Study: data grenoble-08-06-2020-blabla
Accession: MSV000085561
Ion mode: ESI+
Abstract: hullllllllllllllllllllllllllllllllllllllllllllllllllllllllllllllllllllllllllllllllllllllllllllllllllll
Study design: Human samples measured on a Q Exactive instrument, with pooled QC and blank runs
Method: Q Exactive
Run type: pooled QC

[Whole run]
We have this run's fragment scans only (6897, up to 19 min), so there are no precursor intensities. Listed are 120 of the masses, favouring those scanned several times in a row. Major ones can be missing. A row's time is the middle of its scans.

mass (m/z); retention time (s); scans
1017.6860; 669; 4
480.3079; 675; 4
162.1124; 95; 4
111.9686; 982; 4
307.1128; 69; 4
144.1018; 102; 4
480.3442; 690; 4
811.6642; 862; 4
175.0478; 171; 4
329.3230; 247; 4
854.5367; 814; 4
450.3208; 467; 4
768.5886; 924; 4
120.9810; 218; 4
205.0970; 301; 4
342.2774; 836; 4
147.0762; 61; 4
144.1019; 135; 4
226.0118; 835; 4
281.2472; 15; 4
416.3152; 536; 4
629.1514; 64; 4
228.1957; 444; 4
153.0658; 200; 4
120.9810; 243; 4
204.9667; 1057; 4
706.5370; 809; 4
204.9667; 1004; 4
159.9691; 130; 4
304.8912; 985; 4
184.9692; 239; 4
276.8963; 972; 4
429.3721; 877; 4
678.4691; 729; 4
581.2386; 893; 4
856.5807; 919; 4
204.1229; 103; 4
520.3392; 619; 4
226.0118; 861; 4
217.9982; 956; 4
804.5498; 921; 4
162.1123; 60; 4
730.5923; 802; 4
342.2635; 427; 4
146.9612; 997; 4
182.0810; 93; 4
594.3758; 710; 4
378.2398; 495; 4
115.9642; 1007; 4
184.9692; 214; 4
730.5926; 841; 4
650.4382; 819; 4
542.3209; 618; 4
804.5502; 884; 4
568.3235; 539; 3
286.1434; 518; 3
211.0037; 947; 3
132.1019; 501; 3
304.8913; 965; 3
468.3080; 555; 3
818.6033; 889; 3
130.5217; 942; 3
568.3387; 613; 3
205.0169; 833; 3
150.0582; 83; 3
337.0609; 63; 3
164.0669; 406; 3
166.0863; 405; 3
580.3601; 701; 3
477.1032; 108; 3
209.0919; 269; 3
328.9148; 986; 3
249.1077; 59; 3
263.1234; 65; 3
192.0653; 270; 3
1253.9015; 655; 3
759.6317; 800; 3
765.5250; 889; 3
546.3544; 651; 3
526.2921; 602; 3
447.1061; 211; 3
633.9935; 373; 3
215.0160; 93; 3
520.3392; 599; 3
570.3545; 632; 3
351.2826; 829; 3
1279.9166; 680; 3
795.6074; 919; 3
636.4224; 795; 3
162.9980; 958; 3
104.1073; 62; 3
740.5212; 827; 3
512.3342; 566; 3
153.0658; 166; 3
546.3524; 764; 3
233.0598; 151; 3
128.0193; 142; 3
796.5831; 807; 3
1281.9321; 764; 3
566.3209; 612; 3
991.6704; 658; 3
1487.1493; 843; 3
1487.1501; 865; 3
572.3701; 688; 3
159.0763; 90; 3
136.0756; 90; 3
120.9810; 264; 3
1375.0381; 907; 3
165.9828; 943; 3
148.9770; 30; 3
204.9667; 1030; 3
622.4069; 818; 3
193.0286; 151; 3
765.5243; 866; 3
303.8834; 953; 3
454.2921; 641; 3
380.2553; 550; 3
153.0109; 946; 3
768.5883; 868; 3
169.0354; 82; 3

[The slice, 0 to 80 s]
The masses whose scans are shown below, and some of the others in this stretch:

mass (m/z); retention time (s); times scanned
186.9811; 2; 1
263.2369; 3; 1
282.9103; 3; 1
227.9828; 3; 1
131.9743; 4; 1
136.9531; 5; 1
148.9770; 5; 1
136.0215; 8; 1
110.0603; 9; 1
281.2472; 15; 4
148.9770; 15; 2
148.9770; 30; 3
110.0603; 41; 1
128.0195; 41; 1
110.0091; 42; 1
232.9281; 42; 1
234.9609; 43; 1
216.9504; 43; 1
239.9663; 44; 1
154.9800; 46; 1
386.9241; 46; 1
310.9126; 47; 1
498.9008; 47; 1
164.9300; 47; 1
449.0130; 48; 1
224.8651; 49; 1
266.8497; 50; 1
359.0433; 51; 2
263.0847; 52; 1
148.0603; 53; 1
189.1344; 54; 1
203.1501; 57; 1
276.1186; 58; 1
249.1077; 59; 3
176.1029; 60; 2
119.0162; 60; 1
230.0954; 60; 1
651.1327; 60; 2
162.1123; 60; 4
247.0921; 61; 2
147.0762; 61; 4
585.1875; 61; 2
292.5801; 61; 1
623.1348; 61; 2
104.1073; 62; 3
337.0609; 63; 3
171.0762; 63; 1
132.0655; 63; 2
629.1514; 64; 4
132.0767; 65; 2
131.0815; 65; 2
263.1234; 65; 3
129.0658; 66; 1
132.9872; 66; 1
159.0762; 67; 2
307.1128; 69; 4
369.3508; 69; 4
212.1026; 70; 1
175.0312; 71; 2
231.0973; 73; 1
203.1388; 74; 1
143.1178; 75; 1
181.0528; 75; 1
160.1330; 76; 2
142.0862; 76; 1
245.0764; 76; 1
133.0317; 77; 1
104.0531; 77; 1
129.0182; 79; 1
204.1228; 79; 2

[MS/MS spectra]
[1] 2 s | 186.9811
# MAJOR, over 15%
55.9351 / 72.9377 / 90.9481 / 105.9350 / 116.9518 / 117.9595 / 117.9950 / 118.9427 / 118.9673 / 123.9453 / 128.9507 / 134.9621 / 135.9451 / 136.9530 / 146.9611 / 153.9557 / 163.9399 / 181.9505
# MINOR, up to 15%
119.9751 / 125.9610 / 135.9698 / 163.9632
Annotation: Likely inorganic or metal-containing ion.

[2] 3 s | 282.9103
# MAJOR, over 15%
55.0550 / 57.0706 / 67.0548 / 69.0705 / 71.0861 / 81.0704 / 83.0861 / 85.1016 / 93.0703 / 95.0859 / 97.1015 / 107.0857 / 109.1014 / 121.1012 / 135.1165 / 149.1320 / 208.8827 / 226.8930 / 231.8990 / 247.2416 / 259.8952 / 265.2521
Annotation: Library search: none. No confident formula. Small ions: 81.0704 C6H9+, 71.0861 C5H11+, 67.0548 C5H7+.

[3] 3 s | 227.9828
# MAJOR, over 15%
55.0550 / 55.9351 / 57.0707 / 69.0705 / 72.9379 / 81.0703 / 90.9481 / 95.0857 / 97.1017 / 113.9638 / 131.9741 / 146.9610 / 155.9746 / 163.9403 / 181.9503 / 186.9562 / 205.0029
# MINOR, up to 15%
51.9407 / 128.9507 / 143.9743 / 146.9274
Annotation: Probably not a sample metabolite as such: iron adduct ion, FeC6H8N2O4+.

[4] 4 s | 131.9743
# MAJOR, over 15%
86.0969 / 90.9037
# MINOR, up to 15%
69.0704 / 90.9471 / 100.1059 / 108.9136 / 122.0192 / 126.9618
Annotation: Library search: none. No confident formula.

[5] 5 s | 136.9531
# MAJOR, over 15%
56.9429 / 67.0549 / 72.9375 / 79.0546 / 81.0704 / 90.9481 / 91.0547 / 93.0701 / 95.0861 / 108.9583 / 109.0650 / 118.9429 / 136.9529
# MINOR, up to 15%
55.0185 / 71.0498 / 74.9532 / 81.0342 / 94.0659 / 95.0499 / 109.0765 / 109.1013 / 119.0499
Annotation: Probably not a sample metabolite as such: iron adduct ion, FeCH5O4+.

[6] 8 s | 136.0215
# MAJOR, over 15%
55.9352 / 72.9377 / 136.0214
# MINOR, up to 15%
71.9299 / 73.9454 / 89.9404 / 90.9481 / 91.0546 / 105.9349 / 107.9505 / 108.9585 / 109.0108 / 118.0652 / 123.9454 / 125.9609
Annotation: Likely inorganic or metal-containing ion.

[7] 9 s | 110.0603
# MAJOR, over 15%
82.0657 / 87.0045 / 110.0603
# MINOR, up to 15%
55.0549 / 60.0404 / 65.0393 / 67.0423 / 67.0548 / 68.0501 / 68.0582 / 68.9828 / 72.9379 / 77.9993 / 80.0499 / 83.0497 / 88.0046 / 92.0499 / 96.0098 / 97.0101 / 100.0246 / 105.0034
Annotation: Best ion formula, uncertain: C6H8NO+. Possibly formed in the source.

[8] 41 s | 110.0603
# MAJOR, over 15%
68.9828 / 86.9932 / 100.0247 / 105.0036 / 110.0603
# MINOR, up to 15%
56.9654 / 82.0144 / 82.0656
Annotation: Best ion formula, uncertain: C6H8NO+. This ion alone may not settle the call. Much of the strong signal is not assigned to this ion.

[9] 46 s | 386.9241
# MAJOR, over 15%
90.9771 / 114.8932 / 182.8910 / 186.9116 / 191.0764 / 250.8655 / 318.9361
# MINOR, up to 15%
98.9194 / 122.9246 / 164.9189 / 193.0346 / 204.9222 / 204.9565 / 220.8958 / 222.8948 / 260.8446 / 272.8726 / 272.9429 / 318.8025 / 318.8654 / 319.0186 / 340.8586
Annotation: Likely inorganic or metal-containing ion.

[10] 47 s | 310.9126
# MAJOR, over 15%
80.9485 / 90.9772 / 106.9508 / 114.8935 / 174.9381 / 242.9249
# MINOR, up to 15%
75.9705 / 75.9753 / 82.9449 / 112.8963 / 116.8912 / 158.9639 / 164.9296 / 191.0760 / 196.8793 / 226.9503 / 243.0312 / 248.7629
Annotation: Likely inorganic or metal-containing ion.

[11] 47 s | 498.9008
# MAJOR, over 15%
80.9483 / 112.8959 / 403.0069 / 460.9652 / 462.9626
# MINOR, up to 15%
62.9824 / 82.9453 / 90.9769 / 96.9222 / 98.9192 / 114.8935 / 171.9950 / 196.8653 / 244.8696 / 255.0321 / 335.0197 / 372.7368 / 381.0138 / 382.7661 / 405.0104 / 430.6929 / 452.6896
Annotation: Likely salt cluster ion.

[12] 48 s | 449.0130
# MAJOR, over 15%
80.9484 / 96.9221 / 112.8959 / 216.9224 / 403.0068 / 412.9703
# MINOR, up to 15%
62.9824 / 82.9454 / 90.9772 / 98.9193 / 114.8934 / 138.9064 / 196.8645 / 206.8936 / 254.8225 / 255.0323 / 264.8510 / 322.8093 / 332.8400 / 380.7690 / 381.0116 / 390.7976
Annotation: Likely inorganic or metal-containing ion.

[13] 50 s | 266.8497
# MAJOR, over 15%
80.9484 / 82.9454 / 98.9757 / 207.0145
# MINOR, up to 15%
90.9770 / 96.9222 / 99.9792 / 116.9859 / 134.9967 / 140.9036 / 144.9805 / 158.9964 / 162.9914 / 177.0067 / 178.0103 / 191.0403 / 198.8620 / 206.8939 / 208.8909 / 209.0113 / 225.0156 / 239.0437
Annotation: Likely inorganic or metal-containing ion.

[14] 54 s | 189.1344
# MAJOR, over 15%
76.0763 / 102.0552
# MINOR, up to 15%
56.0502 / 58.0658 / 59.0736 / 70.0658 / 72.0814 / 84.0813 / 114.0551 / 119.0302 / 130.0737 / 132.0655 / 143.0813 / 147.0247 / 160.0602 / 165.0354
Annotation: Best ion formula, uncertain: C7H17N4O2+.
Annotated peaks:
- 56.0502 = C3H6N+
- 58.0658 = C3H8N+
- 72.0814 = C4H10N+
- 76.0763 = C3H10NO+
- 102.0552 = C4H8NO2+ loss of C3H9N3
- 143.0813 = C6H11N2O2+ loss of CH6N2

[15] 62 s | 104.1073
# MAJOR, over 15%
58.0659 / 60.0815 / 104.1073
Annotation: [M]+ of C5H14NO, probably Choline, C[N+](C)(C)CCO. Likely class: Organonitrogen compounds.
Ranked candidates for C5H14NO [M]+:
- Choline, C[N+](C)(C)CCO: 79%
- something else: 21%
Annotated peaks:
- 58.0659 = C3H8N+ dimethyliminium
- 60.0815 = C3H10N+ protonated trimethylamine
- 104.1073 = C5H14NO+ (precursor)

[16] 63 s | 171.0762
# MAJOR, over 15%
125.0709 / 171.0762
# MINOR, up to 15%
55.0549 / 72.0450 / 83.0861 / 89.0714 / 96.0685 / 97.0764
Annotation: Tentatively 1-methyl-5-imidazolelactic acid, Cn1cncc1CC(O)C(=O)O (C7H10N2O3, [M+H]+). Likely class: Azoles.
Ranked candidates for C7H10N2O3 [M+H]+:
- 1-methyl-5-imidazolelactic acid, Cn1cncc1CC(O)C(=O)O: 55%
- 2-hydroxy-3-(1-methylimidazol-4-yl)propanoic acid, Cn1cnc(CC(O)C(=O)O)c1: 7%
- something else: 38%
Annotated peaks:
- 72.0450 = C3H6NO+ loss of C4H5NO2
- 89.0714 = C3H9N2O+ loss of C4H2O2
- 97.0764 = C5H9N2+ loss of C2H2O3
- 125.0709 = C6H9N2O+ loss of CH2O2
- 171.0762 = C7H11N2O3+ (precursor)

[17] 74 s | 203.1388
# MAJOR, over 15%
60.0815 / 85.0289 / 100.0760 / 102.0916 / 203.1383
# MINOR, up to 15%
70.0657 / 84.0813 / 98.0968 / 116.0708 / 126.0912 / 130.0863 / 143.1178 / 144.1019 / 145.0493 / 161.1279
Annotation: Best ion formula, uncertain: C9H19N2O3+.
Annotated peaks:
- 60.0815 = C3H10N+
- 84.0813 = C5H10N+
- 85.0289 = C4H5O2+
- 98.0968 = C6H12N+
- 100.0760 = C5H10NO+
- 102.0916 = C5H12NO+
- 143.1178 = C7H15N2O+ loss of C2H4O2
- 203.1383 = C9H19N2O3+ (precursor)

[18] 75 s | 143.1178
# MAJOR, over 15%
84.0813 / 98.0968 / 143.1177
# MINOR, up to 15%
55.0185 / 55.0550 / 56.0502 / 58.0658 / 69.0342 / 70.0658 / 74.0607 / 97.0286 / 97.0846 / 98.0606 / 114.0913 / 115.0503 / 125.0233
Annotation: Ion formula C7H15N2O+; adduct and structure open.
Annotated peaks:
- 69.0342 = C4H5O+ loss of C3H10N2
- 70.0658 = C4H8N+ loss of C3H7NO
- 84.0813 = C5H10N+ loss of C2H5NO
- 98.0968 = C6H12N+ loss of CH3NO
- 143.1177 = C7H15N2O+ (precursor)

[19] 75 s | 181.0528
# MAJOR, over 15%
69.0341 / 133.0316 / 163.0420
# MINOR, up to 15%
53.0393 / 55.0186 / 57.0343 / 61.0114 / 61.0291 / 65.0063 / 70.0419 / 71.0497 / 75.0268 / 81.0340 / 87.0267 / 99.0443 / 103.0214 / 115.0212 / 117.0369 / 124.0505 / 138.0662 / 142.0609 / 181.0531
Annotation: Likely formula C6H12O4S ([M+H]+, ion C6H13O4S+).
Annotated peaks:
- 55.0186 = C3H3O+
- 61.0114 = C2H5S+
- 61.0291 = C2H5O2+
- 65.0063 = CH5OS+
- 69.0341 = C4H5O+
- 71.0497 = C4H7O+
- 75.0268 = C3H7S+
- 81.0340 = C5H5O+
- 87.0267 = C4H7S+ loss of C2H6O4
- 99.0443 = C5H7O2+
- 133.0316 = C5H9O2S+ loss of CH4O2
- 163.0420 = C6H11O3S+ loss of H2O
- 181.0531 = C6H13O4S+ (precursor)

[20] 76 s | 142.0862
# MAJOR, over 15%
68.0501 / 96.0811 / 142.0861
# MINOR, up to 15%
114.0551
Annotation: Ion formula C7H12NO2+; adduct and structure open. Possibly formed in the source.
Annotated peaks:
- 68.0501 = C4H6N+ loss of C3H6O2
- 96.0811 = C6H10N+ loss of CH2O2
- 142.0861 = C7H12NO2+ (precursor)

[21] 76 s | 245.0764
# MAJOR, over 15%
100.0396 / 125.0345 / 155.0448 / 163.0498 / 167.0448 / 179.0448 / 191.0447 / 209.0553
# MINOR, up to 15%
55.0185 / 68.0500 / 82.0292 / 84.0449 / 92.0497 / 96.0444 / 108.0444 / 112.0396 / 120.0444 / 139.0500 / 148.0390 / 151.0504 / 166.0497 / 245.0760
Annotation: Neutral formula C9H12N2O6 ([M+H]+); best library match Pseudouridine, SMILES OCC1OC(c2cnc(O)nc2O)C(O)C1O.
Annotated peaks:
- 55.0185 = C3H3O+
- 82.0292 = C4H4NO+
- 84.0449 = C4H6NO+
- 92.0497 = C6H6N+
- 96.0444 = C5H6NO+
- 100.0396 = C4H6NO2+
- 108.0444 = C6H6NO+
- 112.0396 = C5H6NO2+
- 120.0444 = C7H6NO+
- 125.0345 = C5H5N2O2+
- 139.0500 = C6H7N2O2+
- 148.0390 = C8H6NO2+
- 151.0504 = C7H7N2O2+ loss of C2H6O4
- 155.0448 = C6H7N2O3+ loss of C3H6O3
- 163.0498 = C8H7N2O2+
- 166.0497 = C8H8NO3+ loss of CH5NO3
- 167.0448 = C7H7N2O3+ loss of C2H6O3
- 179.0448 = C8H7N2O3+
- 191.0447 = C9H7N2O3+ loss of 3 H2O
- 209.0553 = C9H9N2O4+ loss of 2 H2O
- 245.0760 = C9H13N2O6+ (precursor)

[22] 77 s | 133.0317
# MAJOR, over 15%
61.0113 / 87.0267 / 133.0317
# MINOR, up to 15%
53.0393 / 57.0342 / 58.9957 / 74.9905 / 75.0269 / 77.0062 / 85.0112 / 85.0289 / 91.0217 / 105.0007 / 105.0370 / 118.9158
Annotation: Likely formula C5H8O2S ([M+H]+, ion C5H9O2S+).
Ranked candidates for C5H8O2S [M+H]+:
- 3-methylsulfanyloxolan-2-one, CSC1CCOC1=O: 42%
- something else: 58%
Annotated peaks:
- 53.0393 = C4H5+ loss of CH4O2S
- 57.0342 = C3H5O+ loss of C2H4OS
- 58.9957 = C2H3S+ loss of C3H6O2
- 61.0113 = C2H5S+ loss of C3H4O2
- 74.9905 = C2H3OS+ loss of C3H6O
- 75.0269 = C3H7S+ loss of C2H2O2
- 77.0062 = C2H5OS+ loss of C3H4O
- 85.0112 = C4H5S+ loss of CH4O2
- 85.0289 = C4H5O2+ loss of CH4S
- 87.0267 = C4H7S+ loss of CH2O2
- 105.0007 = C3H5O2S+ loss of C2H4
- 105.0370 = C4H9OS+ loss of CO
- 133.0317 = C5H9O2S+ (precursor)

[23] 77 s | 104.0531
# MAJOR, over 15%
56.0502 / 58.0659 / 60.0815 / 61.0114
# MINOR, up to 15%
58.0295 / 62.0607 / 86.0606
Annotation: Ion formula C4H10NS+; adduct and structure open. Possibly formed in the source.
Annotated peaks:
- 56.0502 = C3H6N+ loss of CH4S
- 58.0659 = C3H8N+ loss of CH2S
- 60.0815 = C3H10N+ loss of CS
- 61.0114 = C2H5S+ loss of C2H5N

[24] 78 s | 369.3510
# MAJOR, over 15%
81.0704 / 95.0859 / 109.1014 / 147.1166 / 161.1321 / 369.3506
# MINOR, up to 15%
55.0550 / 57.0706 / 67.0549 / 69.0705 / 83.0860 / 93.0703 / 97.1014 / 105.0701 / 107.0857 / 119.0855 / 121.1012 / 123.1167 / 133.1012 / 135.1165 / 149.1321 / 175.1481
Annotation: Ion formula C27H45+; adduct and structure open. Likely class: Steroids and steroid derivatives.
Ranked candidates:
- Cholestan-3-One, CC(C)CCCC(C)C1CCC2C3CCC4CC(=O)CCC4(C)C3CCC12C as [M+H-H2O]+: 18%
- 5-beta-cholestan-3-beta,6-beta-diol, CC(C)CCCC(C)C1CCC2C3CC(O)C4CC(O)CCC4(C)C3CCC12C as [M+H-2H2O]+: 7%
- 5beta-cholestane-3alpha,7alpha-diol, CC(C)CCCC(C)C1CCC2C3C(O)CC4CC(O)CCC4(C)C3CCC12C as [M+H-2H2O]+: 6%
- 5alpha-Hydroxycholesterol, CC(C)CCCC(C)C1CCC2C3CCC4(O)CC(O)CCC4(C)C3CCC12C as [M+H-2H2O]+: 6%
- CC(C)CCCC(C)C1CCC2C3CCC4CC(O)CC(O)C4(C)C3CCC12C as [M+H-2H2O]+: 5%
- something else: 58%
Annotated peaks:
- 55.0550 = C4H7+
- 57.0706 = C4H9+
- 67.0549 = C5H7+
- 69.0705 = C5H9+
- 81.0704 = C6H9+
- 83.0860 = C6H11+
- 93.0703 = C7H9+
- 95.0859 = C7H11+
- 97.1014 = C7H13+
- 105.0701 = C8H9+
- 107.0857 = C8H11+
- 109.1014 = C8H13+
- 119.0855 = C9H11+
- 121.1012 = C9H13+
- 123.1167 = C9H15+
- 133.1012 = C10H13+
- 135.1165 = C10H15+
- 147.1166 = C11H15+
- 149.1321 = C11H17+
- 161.1321 = C12H17+
- 175.1481 = C13H19+
- 369.3506 = C27H45+ (precursor)

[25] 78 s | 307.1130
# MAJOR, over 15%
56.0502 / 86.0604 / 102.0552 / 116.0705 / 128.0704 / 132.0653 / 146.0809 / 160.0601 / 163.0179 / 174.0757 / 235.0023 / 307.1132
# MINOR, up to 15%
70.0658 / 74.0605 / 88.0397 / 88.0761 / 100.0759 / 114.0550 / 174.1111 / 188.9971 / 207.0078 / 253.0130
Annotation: Likely formula C11H18N2O8 ([M+H]+, ion C11H19N2O8+). Likely class: Carboxylic acids and derivatives.
Ranked candidates for C11H18N2O8 [M+H]+:
- CC(C(=O)O)N(CCN(CC(=O)O)CC(=O)O)CC(=O)O: 14%
- COC(=O)CN(CCN(CC(=O)O)CC(=O)O)CC(=O)O (in silico): 4%
- CC(CN(CC(=O)O)CC(=O)O)N(CC(=O)O)CC(=O)O: 3%
- something else: 79%
Annotated peaks:
- 56.0502 = C3H6N+
- 70.0658 = C4H8N+
- 74.0605 = C3H8NO+
- 86.0604 = C4H8NO+
- 88.0397 = C3H6NO2+
- 88.0761 = C4H10NO+
- 100.0759 = C5H10NO+
- 102.0552 = C4H8NO2+
- 114.0550 = C5H8NO2+
- 116.0705 = C5H10NO2+
- 128.0704 = C6H10NO2+
- 132.0653 = C5H10NO3+
- 146.0809 = C6H12NO3+
- 160.0601 = C6H10NO4+
- 174.0757 = C7H12NO4+
- 307.1132 = C11H19N2O8+ (precursor)

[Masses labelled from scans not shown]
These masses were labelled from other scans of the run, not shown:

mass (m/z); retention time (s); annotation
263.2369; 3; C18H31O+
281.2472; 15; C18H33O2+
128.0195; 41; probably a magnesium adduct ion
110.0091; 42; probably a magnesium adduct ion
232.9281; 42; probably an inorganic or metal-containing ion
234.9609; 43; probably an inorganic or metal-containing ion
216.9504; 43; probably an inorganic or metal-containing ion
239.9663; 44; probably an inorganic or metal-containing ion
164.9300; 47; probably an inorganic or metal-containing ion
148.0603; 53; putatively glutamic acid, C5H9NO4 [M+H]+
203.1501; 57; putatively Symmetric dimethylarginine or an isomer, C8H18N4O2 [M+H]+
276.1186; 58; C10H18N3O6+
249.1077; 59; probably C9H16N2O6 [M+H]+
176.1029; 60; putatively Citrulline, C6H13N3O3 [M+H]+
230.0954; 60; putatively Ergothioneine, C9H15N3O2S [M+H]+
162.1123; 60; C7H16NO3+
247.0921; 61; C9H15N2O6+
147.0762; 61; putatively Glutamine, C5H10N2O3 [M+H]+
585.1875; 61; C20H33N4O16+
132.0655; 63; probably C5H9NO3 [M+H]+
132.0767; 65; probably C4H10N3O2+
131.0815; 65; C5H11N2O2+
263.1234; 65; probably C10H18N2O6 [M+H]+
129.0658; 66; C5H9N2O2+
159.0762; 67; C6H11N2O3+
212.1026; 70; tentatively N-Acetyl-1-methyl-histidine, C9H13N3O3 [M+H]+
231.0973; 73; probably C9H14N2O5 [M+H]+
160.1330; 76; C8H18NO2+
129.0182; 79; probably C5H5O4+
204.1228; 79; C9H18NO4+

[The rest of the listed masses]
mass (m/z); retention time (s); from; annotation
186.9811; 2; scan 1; probably an inorganic or metal-containing ion
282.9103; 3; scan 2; unknown
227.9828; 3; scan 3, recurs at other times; probably an iron adduct ion (perhaps background, or a peak's tail)
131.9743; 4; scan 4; unknown
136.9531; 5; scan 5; probably an iron adduct ion
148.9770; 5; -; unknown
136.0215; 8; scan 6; probably an inorganic or metal-containing ion
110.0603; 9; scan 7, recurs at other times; tentatively C6H8NO+ (perhaps background, or a peak's tail)
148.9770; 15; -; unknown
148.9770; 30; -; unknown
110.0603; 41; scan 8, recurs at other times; tentatively C6H8NO+ (the spectrum may be mixed) (perhaps background, or a peak's tail)
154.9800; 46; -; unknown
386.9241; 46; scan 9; probably an inorganic or metal-containing ion
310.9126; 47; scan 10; probably an inorganic or metal-containing ion
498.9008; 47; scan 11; probably a salt cluster ion
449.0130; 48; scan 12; probably an inorganic or metal-containing ion
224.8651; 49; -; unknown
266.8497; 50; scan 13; probably an inorganic or metal-containing ion
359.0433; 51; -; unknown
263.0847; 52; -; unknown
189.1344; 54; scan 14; tentatively C7H17N4O2+
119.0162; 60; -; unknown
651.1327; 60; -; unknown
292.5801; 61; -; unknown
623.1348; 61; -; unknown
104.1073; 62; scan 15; likely Choline, C5H14NO [M]+
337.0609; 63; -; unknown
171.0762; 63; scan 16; tentatively 1-methyl-5-imidazolelactic acid, C7H10N2O3 [M+H]+
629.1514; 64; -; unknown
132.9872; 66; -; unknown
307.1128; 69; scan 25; probably C11H18N2O8 [M+H]+
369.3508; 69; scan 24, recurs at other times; C27H45+ (perhaps background, or a peak's tail)
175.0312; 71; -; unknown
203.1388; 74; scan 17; tentatively C9H19N2O3+
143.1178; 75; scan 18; C7H15N2O+
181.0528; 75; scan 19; probably C6H12O4S [M+H]+
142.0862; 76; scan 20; C7H12NO2+
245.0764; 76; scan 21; putatively Pseudouridine, C9H12N2O6 [M+H]+
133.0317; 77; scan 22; probably C5H8O2S [M+H]+
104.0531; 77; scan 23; C4H10NS+